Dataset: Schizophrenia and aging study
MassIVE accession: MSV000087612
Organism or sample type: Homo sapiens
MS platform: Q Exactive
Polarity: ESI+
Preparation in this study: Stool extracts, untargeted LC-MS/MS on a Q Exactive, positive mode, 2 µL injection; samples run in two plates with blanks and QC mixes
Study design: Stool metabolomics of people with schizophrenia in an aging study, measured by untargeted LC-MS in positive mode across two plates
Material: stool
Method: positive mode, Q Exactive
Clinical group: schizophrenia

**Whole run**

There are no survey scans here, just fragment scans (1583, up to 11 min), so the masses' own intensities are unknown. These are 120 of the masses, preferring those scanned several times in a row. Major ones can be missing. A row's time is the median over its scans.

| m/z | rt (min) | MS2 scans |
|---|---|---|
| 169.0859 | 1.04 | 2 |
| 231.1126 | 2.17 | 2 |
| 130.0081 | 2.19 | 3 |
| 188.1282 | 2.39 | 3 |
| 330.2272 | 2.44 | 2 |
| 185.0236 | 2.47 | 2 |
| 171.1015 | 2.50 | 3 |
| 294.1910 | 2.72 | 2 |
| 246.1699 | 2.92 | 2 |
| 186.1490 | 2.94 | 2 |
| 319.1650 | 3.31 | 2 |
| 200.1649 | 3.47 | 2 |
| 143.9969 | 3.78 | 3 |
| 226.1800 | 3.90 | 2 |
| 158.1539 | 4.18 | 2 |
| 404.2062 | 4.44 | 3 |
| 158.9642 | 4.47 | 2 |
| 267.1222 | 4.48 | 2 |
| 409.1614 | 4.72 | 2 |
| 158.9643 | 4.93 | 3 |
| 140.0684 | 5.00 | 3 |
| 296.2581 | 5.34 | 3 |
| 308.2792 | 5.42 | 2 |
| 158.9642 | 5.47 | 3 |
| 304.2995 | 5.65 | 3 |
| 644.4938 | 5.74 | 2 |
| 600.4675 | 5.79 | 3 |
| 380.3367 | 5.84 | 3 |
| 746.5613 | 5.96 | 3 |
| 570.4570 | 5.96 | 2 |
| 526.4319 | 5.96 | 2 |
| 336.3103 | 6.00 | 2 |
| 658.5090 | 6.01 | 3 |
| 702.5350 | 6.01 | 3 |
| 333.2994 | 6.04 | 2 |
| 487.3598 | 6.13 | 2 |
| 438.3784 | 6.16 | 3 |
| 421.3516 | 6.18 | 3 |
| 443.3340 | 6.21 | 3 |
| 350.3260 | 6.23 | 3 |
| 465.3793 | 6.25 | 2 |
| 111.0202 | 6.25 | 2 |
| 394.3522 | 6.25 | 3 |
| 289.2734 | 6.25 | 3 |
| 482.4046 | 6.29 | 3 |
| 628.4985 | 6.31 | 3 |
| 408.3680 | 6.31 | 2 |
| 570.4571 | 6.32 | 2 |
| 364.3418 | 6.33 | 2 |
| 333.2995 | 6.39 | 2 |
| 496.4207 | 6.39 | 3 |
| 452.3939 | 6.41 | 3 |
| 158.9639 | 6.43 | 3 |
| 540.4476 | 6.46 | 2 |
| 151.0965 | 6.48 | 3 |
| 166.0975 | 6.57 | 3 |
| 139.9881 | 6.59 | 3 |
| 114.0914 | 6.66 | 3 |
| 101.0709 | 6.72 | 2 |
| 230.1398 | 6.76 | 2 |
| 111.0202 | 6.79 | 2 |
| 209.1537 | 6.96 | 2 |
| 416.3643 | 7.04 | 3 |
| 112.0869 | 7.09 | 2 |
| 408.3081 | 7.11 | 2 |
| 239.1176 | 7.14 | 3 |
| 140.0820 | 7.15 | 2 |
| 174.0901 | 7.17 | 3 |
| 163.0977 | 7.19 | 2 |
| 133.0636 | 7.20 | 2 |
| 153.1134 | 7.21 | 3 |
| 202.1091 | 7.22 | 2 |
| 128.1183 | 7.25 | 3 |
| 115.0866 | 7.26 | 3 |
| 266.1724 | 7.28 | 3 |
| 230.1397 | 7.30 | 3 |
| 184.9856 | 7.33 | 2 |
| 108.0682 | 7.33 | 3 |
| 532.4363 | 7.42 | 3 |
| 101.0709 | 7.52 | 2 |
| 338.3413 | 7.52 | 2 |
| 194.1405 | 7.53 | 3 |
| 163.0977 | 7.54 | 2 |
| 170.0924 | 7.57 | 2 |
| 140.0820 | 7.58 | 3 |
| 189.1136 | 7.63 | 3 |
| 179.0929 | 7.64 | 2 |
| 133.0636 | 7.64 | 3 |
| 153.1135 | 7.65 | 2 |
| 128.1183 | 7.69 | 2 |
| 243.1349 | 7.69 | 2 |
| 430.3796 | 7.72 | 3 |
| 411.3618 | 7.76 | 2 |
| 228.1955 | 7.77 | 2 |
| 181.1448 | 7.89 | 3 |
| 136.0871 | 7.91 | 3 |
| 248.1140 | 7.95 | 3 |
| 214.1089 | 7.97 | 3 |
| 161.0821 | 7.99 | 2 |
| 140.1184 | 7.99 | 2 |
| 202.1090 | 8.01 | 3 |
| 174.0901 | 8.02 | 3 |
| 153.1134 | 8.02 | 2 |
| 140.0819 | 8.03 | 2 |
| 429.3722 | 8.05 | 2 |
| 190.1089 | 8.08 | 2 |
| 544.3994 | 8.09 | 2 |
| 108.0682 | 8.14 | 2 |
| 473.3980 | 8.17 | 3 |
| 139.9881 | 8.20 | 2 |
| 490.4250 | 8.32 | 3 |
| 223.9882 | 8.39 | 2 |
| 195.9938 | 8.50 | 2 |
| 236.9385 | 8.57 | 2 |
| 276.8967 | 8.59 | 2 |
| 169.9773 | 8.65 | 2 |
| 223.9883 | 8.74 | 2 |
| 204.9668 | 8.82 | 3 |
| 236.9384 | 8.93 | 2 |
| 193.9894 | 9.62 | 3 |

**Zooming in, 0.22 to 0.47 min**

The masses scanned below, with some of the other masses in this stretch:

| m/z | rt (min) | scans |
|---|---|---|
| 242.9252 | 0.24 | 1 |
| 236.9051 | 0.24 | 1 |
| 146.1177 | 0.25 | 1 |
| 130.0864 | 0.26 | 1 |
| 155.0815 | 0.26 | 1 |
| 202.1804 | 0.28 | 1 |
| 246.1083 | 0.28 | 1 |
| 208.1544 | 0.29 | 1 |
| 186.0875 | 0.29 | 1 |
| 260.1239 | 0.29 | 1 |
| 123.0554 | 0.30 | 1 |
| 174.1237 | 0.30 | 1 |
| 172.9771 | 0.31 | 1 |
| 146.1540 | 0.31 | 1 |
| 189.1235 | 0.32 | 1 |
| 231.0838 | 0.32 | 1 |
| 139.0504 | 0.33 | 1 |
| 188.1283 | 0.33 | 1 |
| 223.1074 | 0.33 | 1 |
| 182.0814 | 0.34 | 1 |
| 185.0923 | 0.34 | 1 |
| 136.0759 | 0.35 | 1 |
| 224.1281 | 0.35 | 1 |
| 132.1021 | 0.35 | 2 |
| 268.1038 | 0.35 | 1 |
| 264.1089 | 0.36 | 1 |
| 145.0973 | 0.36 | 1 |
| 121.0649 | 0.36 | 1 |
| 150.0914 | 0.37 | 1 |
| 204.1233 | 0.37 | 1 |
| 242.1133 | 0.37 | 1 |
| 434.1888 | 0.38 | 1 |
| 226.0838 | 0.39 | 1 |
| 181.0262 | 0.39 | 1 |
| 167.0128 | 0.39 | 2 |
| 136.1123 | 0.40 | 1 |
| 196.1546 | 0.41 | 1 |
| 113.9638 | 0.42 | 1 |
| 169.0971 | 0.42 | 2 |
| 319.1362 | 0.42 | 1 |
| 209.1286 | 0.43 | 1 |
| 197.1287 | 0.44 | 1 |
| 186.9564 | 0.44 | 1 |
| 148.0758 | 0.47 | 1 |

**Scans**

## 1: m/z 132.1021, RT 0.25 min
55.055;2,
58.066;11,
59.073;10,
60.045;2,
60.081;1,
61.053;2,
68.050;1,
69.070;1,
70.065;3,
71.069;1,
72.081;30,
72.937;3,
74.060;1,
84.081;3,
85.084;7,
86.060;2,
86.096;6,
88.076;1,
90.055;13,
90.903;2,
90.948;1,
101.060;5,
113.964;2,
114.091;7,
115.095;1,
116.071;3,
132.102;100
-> C6H14NO2+; most likely C6H13NO2 as [M+H]+. No structure assigned. Confidence 0.80.

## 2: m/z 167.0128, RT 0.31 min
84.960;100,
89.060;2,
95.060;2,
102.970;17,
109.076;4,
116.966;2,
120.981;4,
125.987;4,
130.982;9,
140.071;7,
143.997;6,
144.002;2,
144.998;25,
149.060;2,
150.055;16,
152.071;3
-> Likely inorganic or metal-containing ion. A better scan would help confirm this. Confidence 0.78.

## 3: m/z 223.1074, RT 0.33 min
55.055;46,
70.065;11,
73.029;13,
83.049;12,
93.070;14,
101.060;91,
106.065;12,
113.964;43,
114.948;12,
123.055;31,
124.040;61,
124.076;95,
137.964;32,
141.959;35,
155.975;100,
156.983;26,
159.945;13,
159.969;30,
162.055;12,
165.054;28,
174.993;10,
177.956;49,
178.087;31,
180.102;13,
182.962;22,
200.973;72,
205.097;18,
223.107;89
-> C11H15N2O3+; most likely C11H14N2O3 as [M+H]+. No structure assigned. A better scan would help confirm this. Confidence 0.72.

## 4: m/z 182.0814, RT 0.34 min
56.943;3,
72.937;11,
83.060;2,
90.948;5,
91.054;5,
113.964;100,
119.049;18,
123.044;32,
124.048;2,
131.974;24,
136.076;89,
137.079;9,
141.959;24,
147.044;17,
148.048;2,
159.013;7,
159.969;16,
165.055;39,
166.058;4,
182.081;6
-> Ion formula C9H12NO3+; adduct and structure open. Confidence 1.00. Likely class: Carboxylic acids and derivatives.

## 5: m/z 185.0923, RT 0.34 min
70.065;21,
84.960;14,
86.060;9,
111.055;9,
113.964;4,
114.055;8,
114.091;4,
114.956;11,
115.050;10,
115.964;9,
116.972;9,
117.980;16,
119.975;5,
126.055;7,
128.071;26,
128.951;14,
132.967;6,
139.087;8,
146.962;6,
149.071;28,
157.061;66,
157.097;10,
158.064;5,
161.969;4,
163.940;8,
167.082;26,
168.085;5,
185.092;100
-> C8H13N2O3+; most likely C8H12N2O3 as [M+H]+. No structure assigned. Confidence 0.71.

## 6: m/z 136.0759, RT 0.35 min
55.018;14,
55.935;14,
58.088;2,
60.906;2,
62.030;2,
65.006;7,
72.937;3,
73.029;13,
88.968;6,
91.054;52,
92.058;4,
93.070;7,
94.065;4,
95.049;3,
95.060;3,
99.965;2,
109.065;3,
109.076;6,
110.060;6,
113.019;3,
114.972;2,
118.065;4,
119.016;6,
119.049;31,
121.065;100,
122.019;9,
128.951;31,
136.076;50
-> Ion formula C8H10NO+; adduct and structure open. Possibly formed in the source.

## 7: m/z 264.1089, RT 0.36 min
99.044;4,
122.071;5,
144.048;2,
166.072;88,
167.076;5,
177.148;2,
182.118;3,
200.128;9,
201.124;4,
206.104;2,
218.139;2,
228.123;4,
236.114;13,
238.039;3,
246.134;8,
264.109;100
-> Tentative composition C11H14N5O3+. Another ion of the same compound would help confirm this. Confidence 0.53.

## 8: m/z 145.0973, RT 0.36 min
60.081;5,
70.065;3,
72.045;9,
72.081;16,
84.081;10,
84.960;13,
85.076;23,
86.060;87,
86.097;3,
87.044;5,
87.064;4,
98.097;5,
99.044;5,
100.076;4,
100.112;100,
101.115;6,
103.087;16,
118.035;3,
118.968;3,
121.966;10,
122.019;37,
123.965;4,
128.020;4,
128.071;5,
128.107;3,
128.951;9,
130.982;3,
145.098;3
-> Ion formula C6H13N2O2+; adduct and structure open. A better scan would help confirm this. Some main peaks are unassigned, so the spectrum may be mixed.

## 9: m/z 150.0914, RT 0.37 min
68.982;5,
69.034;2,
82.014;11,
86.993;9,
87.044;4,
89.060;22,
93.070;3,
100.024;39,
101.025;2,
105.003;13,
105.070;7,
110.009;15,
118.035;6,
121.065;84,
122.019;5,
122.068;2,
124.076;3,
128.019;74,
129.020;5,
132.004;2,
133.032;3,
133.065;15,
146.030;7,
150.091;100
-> Tentative composition C9H12NO+. A better scan would help confirm this.

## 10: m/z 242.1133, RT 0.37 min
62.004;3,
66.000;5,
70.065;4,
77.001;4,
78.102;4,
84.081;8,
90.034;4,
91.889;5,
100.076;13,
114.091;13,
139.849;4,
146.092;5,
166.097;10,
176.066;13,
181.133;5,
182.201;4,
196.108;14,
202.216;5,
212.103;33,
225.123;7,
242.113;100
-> C10H16N3O4+; most likely C10H15N3O4 as [M+H]+. No structure assigned. Confidence 0.79.

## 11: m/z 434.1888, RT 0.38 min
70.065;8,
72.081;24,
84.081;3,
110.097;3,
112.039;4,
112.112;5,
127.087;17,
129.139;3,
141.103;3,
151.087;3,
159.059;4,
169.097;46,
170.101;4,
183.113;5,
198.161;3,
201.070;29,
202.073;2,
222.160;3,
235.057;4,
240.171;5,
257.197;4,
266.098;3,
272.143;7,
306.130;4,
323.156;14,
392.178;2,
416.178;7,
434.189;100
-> C17H32N5O4S2+; most likely C17H31N5O4S2 as [M+H]+. No structure assigned. Confidence 0.87. Likely class: Carboxylic acids and derivatives.

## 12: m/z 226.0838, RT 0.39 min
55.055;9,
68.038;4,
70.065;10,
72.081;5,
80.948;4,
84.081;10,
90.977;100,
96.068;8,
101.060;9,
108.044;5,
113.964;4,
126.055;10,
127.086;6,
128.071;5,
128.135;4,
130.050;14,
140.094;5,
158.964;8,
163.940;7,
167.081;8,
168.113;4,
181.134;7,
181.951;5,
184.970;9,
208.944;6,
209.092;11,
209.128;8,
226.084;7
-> Tentative composition C9H17KNO3+. Another ion of the same compound would help confirm this. Some main peaks are unassigned, so the spectrum may be mixed.

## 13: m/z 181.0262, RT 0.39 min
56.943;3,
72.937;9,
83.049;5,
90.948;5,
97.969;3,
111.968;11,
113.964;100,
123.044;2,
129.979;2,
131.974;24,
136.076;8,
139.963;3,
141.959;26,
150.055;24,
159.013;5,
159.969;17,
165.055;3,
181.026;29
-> Tentative composition C7H10KO3+. Another ion of the same compound would help confirm this. Some main peaks are unassigned, so the spectrum may be mixed.

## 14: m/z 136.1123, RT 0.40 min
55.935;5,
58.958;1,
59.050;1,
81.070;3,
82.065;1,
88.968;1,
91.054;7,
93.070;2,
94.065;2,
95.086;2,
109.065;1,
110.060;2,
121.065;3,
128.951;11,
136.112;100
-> Tentative composition C9H14N+. A better scan would help confirm this.

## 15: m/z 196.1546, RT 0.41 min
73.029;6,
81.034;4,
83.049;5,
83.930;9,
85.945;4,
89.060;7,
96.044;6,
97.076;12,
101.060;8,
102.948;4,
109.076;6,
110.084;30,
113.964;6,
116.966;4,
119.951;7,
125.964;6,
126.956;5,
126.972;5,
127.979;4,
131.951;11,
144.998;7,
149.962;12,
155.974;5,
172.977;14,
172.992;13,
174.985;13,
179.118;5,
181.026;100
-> Tentative composition C8H22NO4+. This spectrum alone may not be enough to confirm it. Some main peaks are unassigned, so the spectrum may be mixed.

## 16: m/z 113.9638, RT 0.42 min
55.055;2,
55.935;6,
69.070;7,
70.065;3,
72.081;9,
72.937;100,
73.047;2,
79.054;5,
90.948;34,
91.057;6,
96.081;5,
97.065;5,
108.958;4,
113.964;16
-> Likely iron adduct ion: FeC2H4NO+. Confidence 0.97.

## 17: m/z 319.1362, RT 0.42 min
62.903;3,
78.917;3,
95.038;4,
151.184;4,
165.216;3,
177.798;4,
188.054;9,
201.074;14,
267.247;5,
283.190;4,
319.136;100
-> Tentative composition C12H24NaO8+. A better scan would help confirm this.

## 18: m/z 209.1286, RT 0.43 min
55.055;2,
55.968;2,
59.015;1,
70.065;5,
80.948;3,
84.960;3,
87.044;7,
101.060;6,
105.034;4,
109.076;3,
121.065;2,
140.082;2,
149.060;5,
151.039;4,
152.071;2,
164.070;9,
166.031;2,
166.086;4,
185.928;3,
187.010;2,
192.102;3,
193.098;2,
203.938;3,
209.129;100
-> Tentative composition C11H17N2O2+. A better scan would help confirm this. Confidence 0.85.

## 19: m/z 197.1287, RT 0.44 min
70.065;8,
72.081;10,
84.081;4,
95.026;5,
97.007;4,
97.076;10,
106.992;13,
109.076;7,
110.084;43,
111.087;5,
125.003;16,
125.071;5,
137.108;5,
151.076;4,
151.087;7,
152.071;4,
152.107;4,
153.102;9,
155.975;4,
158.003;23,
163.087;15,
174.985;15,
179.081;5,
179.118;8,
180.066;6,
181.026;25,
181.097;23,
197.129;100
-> Tentative composition C10H17N2O2+. A better scan would help confirm this. Confidence 0.76.

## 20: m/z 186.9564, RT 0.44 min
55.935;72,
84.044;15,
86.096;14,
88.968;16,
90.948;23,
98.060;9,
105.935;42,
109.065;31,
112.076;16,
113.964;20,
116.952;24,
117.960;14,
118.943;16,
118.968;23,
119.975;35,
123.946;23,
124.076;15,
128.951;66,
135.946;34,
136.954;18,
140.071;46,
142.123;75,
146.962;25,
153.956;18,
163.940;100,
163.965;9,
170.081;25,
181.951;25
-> Likely inorganic or metal-containing ion. Confidence 0.80.

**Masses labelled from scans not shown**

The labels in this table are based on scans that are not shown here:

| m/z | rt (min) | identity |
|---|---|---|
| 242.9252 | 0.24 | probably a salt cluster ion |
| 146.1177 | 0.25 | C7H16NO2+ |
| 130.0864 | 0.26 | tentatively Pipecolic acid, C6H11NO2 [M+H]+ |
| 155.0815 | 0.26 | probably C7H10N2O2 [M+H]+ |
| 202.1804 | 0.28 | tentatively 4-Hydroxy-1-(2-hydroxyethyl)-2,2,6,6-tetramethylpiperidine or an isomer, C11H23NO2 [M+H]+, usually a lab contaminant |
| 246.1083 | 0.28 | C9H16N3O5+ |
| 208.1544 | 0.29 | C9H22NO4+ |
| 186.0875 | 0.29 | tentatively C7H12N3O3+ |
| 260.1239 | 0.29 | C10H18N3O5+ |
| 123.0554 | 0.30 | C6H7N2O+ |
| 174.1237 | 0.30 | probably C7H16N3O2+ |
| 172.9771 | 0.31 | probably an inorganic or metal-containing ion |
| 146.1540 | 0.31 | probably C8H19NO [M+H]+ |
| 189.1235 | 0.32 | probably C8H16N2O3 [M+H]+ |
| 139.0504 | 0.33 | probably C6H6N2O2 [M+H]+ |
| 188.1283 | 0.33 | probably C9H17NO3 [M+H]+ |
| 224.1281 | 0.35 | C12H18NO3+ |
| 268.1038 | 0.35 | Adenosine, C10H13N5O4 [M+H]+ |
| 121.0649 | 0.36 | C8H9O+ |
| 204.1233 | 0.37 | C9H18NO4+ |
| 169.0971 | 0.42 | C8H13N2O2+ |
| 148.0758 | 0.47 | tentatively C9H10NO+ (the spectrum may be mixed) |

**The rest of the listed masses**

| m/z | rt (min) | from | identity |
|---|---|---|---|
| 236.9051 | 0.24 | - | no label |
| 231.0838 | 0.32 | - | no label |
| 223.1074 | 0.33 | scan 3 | probably C11H14N2O3 [M+H]+ |
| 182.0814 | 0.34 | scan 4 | C9H12NO3+ |
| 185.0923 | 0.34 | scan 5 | probably C8H12N2O3 [M+H]+ |
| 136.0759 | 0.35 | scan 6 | probably C8H10NO+ |
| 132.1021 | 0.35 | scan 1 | probably C6H13NO2 [M+H]+ |
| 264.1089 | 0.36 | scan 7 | tentatively C11H14N5O3+ |
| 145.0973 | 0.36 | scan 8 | probably C6H13N2O2+ (the spectrum may be mixed) |
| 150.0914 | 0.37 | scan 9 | tentatively C9H12NO+ |
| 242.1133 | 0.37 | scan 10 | probably C10H15N3O4 [M+H]+ |
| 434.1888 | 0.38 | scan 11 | probably C17H31N5O4S2 [M+H]+ |
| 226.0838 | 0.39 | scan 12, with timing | probably [M+K]+ of the molecule that gives 188.1283 (C9H17NO3) |
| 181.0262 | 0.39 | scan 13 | tentatively C7H10KO3+ (the spectrum may be mixed) |
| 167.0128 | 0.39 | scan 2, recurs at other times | probably an inorganic or metal-containing ion (perhaps background, or a peak's tail) |
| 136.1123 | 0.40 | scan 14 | tentatively C9H14N+ |
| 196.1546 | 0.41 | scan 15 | tentatively C8H22NO4+ (the spectrum may be mixed) |
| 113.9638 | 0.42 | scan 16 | probably an iron adduct ion |
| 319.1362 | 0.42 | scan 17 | tentatively C12H24NaO8+ |
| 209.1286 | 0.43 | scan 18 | tentatively C11H17N2O2+ |
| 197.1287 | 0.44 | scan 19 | tentatively C10H17N2O2+ |
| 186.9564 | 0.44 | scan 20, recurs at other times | probably an inorganic or metal-containing ion (perhaps background, or a peak's tail) |

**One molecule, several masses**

- At 0.33 min, 2 masses probably come from one molecule, C9H17NO3: 188.1283 [M+H]+ and 226.0838 [M+K]+.